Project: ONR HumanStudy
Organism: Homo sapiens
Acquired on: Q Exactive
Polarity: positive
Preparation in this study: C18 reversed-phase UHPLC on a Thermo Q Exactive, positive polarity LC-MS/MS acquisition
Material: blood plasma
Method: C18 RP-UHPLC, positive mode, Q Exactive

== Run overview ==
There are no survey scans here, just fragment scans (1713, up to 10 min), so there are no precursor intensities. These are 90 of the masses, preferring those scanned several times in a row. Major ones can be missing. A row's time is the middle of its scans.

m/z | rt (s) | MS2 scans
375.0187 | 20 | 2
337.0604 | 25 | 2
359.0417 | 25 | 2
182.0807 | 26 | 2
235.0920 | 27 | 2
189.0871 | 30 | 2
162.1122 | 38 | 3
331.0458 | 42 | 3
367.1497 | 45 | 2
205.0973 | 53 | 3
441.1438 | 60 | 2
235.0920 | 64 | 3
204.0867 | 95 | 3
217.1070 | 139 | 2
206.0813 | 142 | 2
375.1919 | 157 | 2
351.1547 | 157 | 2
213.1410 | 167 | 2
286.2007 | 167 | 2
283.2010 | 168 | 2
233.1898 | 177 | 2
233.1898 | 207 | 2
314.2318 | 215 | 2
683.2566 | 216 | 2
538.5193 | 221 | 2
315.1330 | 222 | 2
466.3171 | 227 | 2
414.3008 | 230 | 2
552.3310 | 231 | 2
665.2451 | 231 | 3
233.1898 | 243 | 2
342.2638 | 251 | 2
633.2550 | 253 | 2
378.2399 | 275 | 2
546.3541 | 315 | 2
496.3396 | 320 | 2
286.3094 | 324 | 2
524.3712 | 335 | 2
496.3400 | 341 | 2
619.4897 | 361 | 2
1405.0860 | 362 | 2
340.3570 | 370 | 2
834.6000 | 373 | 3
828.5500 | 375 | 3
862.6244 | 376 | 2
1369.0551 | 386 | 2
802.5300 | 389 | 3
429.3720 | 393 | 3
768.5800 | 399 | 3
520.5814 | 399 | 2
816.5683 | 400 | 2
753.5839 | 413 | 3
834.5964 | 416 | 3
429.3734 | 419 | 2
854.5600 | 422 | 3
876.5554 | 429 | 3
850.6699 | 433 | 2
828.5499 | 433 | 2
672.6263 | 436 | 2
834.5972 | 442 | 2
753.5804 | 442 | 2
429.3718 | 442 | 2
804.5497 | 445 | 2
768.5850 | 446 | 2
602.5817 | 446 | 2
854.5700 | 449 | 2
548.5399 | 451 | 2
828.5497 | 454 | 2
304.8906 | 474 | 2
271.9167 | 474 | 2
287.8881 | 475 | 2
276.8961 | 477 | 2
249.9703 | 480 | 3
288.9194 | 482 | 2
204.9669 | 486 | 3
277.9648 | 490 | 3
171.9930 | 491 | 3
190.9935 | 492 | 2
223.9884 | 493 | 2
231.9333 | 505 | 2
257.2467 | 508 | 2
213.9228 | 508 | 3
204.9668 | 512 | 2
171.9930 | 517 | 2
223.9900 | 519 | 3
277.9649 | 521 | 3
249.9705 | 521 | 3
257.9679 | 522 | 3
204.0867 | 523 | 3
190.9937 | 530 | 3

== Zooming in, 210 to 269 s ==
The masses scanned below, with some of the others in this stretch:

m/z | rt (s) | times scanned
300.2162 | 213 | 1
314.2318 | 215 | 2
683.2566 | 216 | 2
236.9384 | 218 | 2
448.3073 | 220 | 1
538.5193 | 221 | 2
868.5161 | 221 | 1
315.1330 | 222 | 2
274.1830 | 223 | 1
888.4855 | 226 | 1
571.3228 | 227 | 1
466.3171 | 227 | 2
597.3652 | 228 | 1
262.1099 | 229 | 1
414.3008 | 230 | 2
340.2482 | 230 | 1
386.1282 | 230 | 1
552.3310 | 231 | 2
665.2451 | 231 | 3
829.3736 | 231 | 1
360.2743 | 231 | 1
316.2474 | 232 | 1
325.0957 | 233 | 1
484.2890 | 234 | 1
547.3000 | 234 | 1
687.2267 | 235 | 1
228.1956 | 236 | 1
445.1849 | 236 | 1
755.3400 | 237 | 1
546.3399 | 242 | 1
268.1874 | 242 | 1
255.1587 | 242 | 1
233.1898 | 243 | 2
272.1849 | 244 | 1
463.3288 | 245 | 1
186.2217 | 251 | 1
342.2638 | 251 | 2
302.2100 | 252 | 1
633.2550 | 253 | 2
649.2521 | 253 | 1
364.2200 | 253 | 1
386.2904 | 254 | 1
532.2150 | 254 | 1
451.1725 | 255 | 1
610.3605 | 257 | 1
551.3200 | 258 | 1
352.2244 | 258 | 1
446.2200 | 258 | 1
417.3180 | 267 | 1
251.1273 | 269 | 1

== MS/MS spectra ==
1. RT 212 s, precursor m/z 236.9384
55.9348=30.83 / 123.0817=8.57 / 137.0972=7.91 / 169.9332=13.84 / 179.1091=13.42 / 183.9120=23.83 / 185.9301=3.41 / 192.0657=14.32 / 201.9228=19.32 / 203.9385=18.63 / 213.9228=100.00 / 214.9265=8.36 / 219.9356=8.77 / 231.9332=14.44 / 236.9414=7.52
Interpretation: Reads as inorganic or metal-containing ion. Estimated probability 0.80.

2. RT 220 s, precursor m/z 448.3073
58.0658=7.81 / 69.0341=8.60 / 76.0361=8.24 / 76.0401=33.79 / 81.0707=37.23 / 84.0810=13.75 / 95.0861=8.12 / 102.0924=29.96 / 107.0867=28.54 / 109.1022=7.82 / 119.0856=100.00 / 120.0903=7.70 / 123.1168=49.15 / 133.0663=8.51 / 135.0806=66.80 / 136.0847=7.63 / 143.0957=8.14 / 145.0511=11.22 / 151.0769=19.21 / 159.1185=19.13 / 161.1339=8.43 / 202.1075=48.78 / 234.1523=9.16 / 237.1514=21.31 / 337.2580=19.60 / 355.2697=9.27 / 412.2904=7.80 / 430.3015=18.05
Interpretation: [M+H-H2O]+ of C26H43NO6; a weak lead is glycocholic acid, CC(CCC(=O)NCC(=O)O)C1CCC2C3C(O)CC4CC(O)CCC4(C)C3CC(O)C12C or something close to it. A better scan would help confirm this. Estimated probability 0.62.
Chance of each structure for C26H43NO6 [M+H-H2O]+:
glycocholic acid, CC(CCC(=O)NCC(=O)O)C1CCC2C3C(O)CC4CC(O)CCC4(C)C3CC(O)C12C, p=0.41
CC(CCC(=O)NCC(=O)O)C1CCC2C3(O)CCC4CC(O)CCC4(C)C3CC(O)C12C, p=0.04
something else, p=0.55
Assigned peaks:
m/z 237.1514 C17H19N+•
m/z 202.1075 C9H16NO4+
m/z 135.0806 C9H11O+
m/z 123.1168 C9H15+
m/z 119.0856 C9H11+
m/z 95.0861 C7H11+
m/z 84.0810 C5H10N+
m/z 81.0707 C6H9+
m/z 76.0401 C2H6NO2+
m/z 69.0341 C4H5O+
m/z 58.0658 C3H8N+

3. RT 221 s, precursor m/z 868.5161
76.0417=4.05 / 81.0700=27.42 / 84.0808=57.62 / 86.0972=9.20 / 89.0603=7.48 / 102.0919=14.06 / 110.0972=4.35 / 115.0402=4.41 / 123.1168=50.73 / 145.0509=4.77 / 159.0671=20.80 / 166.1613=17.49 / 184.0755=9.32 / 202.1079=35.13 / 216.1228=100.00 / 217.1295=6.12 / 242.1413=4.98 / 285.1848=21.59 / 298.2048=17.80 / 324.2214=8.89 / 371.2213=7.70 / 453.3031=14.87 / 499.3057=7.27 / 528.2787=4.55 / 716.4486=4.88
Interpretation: Fragments with one fitting formula: 123.1168 C9H15+, 102.0919 C5H12NO+, 89.0603 C4H9O2+, 86.0972 C5H12N+, 84.0808 C5H10N+, 81.0700 C6H9+. Possible markers: 84.0808 (lysine or pipecolate immonium). No confident formula. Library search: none.

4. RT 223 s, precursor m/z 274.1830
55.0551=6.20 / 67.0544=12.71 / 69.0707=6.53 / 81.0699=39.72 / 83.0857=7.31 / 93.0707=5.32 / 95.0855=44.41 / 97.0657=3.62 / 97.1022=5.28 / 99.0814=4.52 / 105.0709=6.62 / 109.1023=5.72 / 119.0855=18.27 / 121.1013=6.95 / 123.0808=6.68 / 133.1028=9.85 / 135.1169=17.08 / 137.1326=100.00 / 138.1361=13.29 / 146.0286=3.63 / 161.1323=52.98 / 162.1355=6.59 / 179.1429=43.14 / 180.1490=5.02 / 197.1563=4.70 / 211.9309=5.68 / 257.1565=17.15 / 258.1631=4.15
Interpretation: Ion formula C14H28NO2S+; adduct and structure open. Estimated probability 0.96.
Assigned peaks:
m/z 257.1565 C14H25O2S+ (loss of NH3)
m/z 179.1429 C12H19O+
m/z 161.1323 C12H17+
m/z 137.1326 C10H17+ (loss of C4H11NO2S)
m/z 135.1169 C10H15+
m/z 123.0808 C8H11O+
m/z 121.1013 C9H13+
m/z 119.0855 C9H11+
m/z 95.0855 C7H11+ (loss of C7H17NO2S)
m/z 93.0707 C7H9+
m/z 83.0857 C6H11+ (loss of C8H17NO2S)
m/z 81.0699 C6H9+ (loss of C8H19NO2S)
m/z 69.0707 C5H9+
m/z 67.0544 C5H7+
m/z 55.0551 C4H7+

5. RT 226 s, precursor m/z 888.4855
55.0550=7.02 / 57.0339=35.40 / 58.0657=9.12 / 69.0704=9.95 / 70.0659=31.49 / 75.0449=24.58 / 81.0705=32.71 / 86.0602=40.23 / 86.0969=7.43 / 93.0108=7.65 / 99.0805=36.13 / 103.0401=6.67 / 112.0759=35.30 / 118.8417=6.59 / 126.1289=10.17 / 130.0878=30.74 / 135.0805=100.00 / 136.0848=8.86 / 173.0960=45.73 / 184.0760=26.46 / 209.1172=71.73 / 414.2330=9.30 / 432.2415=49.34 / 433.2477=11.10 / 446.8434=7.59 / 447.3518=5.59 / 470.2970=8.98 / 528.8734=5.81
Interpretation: Fragments with one fitting formula: 112.0759 C6H10NO+, 99.0805 C6H11O+, 86.0969 C5H12N+, 86.0602 C4H8NO+, 81.0705 C6H9+, 75.0449 C3H7O2+, 70.0659 C4H8N+, 69.0704 C5H9+, 58.0657 C3H8N+, 57.0339 C3H5O+, 55.0550 C4H7+. Possible markers: 70.0659 (proline immonium). No confident formula. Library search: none.

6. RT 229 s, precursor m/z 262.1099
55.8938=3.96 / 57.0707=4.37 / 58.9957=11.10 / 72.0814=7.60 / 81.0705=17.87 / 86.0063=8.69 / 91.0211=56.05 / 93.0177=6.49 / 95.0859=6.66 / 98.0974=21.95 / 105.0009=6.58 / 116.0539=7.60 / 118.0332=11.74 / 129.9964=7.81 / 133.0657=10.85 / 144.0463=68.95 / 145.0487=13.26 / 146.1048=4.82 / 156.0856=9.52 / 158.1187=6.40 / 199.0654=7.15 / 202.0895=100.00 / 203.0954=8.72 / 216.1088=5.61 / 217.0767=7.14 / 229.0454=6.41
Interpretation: C11H20NO4S+; most likely C11H19NO4S as [M+H]+. No structure assigned. Estimated probability 0.85. Likely class: Carboxylic acids and derivatives. A better scan would help confirm this.
Assigned peaks:
m/z 202.0895 C9H16NO2S+ (loss of C2H4O2)
m/z 133.0657 C9H9O+
m/z 129.9964 C4H4NO2S+ (loss of C7H16O2)
m/z 105.0009 C3H5O2S+ (loss of C8H15NO2)
m/z 98.0974 C6H12N+ (loss of C5H8O4S)
m/z 95.0859 C7H11+ (loss of C4H9NO4S)
m/z 93.0177 C2H5O4+ (loss of C9H15NS)
m/z 91.0211 C3H7OS+ (loss of C8H13NO3)
m/z 86.0063 C3H4NS+ (loss of C8H16O4)
m/z 81.0705 C6H9+ (loss of C5H11NO4S)
m/z 72.0814 C4H10N+ (loss of C7H10O4S)
m/z 58.9957 C2H3S+
m/z 57.0707 C4H9+

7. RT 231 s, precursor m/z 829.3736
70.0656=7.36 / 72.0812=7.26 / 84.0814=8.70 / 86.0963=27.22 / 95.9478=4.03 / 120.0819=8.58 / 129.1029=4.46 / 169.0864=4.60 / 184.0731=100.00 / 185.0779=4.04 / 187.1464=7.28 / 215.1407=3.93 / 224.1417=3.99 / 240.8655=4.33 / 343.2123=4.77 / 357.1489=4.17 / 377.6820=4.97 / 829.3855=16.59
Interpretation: Fragments with one fitting formula: 86.0963 C5H12N+, 84.0814 C5H10N+, 72.0812 C4H10N+, 70.0656 C4H8N+. No confident formula. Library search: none.

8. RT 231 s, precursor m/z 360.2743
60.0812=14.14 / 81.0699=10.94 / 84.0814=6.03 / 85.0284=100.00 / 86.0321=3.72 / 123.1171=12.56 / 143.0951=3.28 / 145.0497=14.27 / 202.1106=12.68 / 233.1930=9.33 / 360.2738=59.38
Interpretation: [M+H]+ of CAR 12:0;O, C19H37NO5 (rule-based lipid annotation). Only the carbons, unsaturation and extra oxygens of the chain are known.
Assigned peaks:
m/z 360.2738 precursor
m/z 145.0497 C6H9O4+
m/z 123.1171 C9H15+
m/z 85.0284 C4H5O2+
m/z 84.0814 C5H10N+
m/z 81.0699 C6H9+
m/z 60.0812 C3H10N+

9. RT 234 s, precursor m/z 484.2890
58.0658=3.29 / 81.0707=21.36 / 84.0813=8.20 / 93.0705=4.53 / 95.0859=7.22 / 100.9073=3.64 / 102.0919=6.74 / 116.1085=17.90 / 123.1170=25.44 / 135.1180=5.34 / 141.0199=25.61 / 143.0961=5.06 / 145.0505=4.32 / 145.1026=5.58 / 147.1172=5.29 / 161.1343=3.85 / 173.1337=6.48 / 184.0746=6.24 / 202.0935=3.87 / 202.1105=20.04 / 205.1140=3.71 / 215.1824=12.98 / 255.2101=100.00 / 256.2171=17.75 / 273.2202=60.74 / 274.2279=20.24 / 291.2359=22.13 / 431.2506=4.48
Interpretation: Ion formula C25H42NO8+; adduct and structure open. Estimated probability 1.00.
Assigned peaks:
m/z 274.2279 C19H30O+•
m/z 273.2202 C19H29O+
m/z 256.2171 C19H28+•
m/z 255.2101 C19H27+
m/z 184.0746 C12H10NO+
m/z 147.1172 C11H15+
m/z 145.0505 C6H9O4+
m/z 123.1170 C9H15+
m/z 95.0859 C7H11+
m/z 93.0705 C7H9+
m/z 81.0707 C6H9+

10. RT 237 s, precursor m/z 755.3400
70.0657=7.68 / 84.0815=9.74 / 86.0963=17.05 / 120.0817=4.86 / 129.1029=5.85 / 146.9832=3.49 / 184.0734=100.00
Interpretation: Fragments with one fitting formula: 129.1029 C6H13N2O+, 86.0963 C5H12N+, 84.0815 C5H10N+, 70.0657 C4H8N+. No confident formula. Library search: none.

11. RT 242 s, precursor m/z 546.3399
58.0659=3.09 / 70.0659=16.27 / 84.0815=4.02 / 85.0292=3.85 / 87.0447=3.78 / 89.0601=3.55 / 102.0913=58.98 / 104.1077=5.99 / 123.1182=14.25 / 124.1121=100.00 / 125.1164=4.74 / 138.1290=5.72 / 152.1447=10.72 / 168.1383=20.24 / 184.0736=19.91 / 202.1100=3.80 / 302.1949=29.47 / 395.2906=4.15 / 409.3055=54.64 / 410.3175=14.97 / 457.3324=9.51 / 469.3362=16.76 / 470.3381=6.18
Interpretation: Fragments with one fitting formula: 124.1121 C8H14N+, 104.1077 C5H14NO+, 70.0659 C4H8N+. Possible markers: 70.0659 (proline immonium). No confident formula. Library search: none.

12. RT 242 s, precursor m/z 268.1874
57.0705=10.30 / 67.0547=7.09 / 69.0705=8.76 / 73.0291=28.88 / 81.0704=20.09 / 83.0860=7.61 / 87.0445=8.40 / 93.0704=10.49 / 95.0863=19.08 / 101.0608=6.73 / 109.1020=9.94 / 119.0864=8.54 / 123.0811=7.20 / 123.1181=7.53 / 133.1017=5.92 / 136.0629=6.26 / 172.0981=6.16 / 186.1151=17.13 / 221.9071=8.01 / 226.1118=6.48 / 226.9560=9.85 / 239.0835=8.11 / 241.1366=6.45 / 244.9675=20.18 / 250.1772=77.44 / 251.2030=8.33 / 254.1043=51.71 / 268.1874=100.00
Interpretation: Mass differences fit H2O to 250.1772. Fragments with one fitting formula: 87.0445 C4H7O2+, 83.0860 C6H11+, 73.0291 C3H5O2+, 69.0705 C5H9+, 67.0547 C5H7+, 57.0705 C4H9+. No confident formula. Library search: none.

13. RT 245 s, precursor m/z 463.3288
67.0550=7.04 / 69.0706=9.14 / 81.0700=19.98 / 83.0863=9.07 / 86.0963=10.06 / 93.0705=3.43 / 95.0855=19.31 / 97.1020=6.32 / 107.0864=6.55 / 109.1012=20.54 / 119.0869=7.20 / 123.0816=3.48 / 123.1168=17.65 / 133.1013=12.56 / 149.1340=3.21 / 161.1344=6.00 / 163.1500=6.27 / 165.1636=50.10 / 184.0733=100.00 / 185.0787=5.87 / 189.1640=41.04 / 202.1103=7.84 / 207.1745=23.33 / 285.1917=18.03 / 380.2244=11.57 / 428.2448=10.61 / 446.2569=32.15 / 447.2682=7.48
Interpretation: Fragments with one fitting formula: 165.1636 C12H21+, 133.1013 C10H13+, 123.1168 C9H15+, 109.1012 C8H13+, 107.0864 C8H11+, 97.1020 C7H13+, 95.0855 C7H11+, 86.0963 C5H12N+, 83.0863 C6H11+, 81.0700 C6H9+, 69.0706 C5H9+, 67.0550 C5H7+. No confident formula. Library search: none.

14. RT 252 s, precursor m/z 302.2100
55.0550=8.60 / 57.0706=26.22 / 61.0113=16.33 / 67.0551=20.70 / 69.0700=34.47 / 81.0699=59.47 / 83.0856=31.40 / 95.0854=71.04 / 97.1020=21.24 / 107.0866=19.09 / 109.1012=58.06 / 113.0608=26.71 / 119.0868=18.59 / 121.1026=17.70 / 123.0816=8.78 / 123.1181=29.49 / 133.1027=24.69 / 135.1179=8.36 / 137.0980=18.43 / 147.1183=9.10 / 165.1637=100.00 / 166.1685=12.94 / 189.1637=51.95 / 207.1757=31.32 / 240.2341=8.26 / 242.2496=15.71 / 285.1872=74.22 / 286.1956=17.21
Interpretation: Fragments with one fitting formula: 165.1637 C12H21+, 109.1012 C8H13+, 97.1020 C7H13+, 95.0854 C7H11+, 83.0856 C6H11+, 81.0699 C6H9+, 69.0700 C5H9+, 67.0551 C5H7+, 57.0706 C4H9+, 55.0550 C4H7+. No confident formula. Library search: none.

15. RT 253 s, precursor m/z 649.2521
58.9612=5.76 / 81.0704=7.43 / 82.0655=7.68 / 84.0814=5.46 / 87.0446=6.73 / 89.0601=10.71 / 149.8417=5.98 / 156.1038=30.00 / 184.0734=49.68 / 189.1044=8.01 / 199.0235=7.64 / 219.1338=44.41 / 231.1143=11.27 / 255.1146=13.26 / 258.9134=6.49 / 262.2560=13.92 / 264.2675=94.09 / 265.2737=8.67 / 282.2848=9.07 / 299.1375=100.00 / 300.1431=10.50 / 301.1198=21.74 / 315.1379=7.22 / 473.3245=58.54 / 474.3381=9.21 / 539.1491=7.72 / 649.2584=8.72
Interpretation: Fragments with one fitting formula: 89.0601 C4H9O2+, 87.0446 C4H7O2+, 84.0814 C5H10N+, 82.0655 C5H8N+, 81.0704 C6H9+. No confident formula. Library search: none.

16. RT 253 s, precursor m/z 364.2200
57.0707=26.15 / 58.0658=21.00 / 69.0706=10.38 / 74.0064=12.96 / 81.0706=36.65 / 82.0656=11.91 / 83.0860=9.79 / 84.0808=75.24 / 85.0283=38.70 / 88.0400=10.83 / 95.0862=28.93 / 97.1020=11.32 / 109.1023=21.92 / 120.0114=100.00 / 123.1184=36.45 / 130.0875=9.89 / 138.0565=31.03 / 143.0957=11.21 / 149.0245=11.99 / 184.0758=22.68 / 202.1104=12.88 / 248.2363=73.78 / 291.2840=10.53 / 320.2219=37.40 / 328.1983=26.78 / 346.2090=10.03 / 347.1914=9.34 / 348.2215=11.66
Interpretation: Mass differences fit H2O to 346.2090, 2 H2O to 328.1983. Fragments with one fitting formula: 97.1020 C7H13+, 95.0862 C7H11+, 88.0400 C3H6NO2+, 85.0283 C4H5O2+, 84.0808 C5H10N+, 83.0860 C6H11+, 82.0656 C5H8N+, 81.0706 C6H9+, 69.0706 C5H9+, 58.0658 C3H8N+, 57.0707 C4H9+. Possible markers: 84.0808 (lysine or pipecolate immonium). No confident formula. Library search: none.

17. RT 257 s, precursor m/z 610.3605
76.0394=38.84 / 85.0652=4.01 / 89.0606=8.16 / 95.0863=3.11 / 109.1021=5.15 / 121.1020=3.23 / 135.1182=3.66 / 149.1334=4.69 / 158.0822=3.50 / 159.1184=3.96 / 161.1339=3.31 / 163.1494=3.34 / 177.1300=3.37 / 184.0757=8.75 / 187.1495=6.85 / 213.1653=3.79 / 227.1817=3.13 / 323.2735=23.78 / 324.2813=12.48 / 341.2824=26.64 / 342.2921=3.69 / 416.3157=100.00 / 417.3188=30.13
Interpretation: [M+H]+ of C32H51NO10; a weak lead is CC(CCC(=O)NCC(=O)O)C1CCC2C3CCC4CC(OC5OC(C(=O)O)C(O)C(O)C5O)CCC4(C)C3CCC12C or something close to it. Estimated probability 0.52.
Chance of each structure for C32H51NO10 [M+H]+:
CC(CCC(=O)NCC(=O)O)C1CCC2C3CCC4CC(OC5OC(C(=O)O)C(O)C(O)C5O)CCC4(C)C3CCC12C, p=0.33
CC(CCC(=O)NCC(=O)O)C1CCC2C3CCC4CC(OC(=O)C(O)C(O)C(O)C(O)C=O)CCC4(C)C3CCC12C (in silico), p=0.04
something else, p=0.63
Assigned peaks:
m/z 416.3157 C26H42NO3+ (loss of C6H10O7)
m/z 341.2824 C24H37O+
m/z 324.2813 C24H36+•
m/z 323.2735 C24H35+
m/z 184.0757 C12H10NO+
m/z 149.1334 C11H17+
m/z 89.0606 C4H9O2+
m/z 85.0652 C5H9O+
m/z 76.0394 C2H6NO2+

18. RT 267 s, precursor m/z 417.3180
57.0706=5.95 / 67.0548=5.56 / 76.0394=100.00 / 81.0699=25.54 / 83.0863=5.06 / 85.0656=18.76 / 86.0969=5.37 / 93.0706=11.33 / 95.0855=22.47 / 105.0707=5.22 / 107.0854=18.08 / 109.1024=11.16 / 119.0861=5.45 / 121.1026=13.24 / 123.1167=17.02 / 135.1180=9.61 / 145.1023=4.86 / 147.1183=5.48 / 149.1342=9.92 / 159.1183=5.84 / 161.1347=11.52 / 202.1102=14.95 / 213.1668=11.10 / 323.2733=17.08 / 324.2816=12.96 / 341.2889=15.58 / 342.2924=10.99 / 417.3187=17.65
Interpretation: Fragments with one fitting formula: 123.1167 C9H15+, 119.0861 C9H11+, 107.0854 C8H11+, 105.0707 C8H9+, 95.0855 C7H11+, 93.0706 C7H9+, 86.0969 C5H12N+, 85.0656 C5H9O+, 83.0863 C6H11+, 81.0699 C6H9+, 76.0394 C2H6NO2+, 67.0548 C5H7+, 57.0706 C4H9+. No confident formula. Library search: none.

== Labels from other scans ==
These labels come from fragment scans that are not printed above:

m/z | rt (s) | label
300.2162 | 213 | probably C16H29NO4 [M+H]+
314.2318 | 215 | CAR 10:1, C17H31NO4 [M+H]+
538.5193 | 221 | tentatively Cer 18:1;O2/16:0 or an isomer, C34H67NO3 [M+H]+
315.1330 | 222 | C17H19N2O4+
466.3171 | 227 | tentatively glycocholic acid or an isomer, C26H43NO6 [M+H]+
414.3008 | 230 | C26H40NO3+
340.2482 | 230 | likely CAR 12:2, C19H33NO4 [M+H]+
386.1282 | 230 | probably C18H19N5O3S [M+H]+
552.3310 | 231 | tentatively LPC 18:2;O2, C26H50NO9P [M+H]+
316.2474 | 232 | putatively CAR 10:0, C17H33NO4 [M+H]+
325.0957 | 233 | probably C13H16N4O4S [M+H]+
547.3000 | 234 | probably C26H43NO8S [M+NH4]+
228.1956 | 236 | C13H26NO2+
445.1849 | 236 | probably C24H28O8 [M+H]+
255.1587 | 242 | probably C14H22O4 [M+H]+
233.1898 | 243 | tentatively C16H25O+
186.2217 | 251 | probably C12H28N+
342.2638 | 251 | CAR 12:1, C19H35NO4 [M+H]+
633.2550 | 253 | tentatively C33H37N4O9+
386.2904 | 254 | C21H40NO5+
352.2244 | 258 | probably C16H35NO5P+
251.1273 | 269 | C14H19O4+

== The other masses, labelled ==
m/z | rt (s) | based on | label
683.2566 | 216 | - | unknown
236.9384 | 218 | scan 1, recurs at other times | probably an inorganic or metal-containing ion (perhaps background, or a peak's tail)
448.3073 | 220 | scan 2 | tentatively glycocholic acid or an isomer, C26H43NO6 [M+H-H2O]+
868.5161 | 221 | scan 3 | unknown
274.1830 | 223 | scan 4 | C14H28NO2S+
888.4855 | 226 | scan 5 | unknown
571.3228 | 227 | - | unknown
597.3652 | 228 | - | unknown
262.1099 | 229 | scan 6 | probably C11H19NO4S [M+H]+
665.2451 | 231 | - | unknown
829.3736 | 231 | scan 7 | unknown
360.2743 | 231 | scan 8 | CAR 12:0;O, C19H37NO5 [M+H]+
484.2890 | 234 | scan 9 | C25H42NO8+
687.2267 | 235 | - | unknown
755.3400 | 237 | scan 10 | unknown
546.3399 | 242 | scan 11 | unknown
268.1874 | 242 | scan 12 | unknown
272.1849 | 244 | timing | probably [M+NH4]+ of the molecule that gives 255.1587 (C14H22O4)
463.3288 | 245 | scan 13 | unknown
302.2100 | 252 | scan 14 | unknown
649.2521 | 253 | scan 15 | unknown
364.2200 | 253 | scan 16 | unknown
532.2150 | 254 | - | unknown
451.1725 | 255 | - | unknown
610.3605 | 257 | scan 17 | tentatively CC(CCC(=O)NCC(=O)O)C1CCC2C3CCC4CC(OC5OC(C(=O)O)C(O)C(O)C5O)CCC4(C)C3CCC12C or an isomer, C32H51NO10 [M+H]+
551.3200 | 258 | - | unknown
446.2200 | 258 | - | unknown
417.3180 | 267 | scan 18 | unknown

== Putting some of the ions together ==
- At 242 s, 2 masses probably come from one molecule, C14H22O4: 255.1587 [M+H]+ and 272.1849 [M+NH4]+.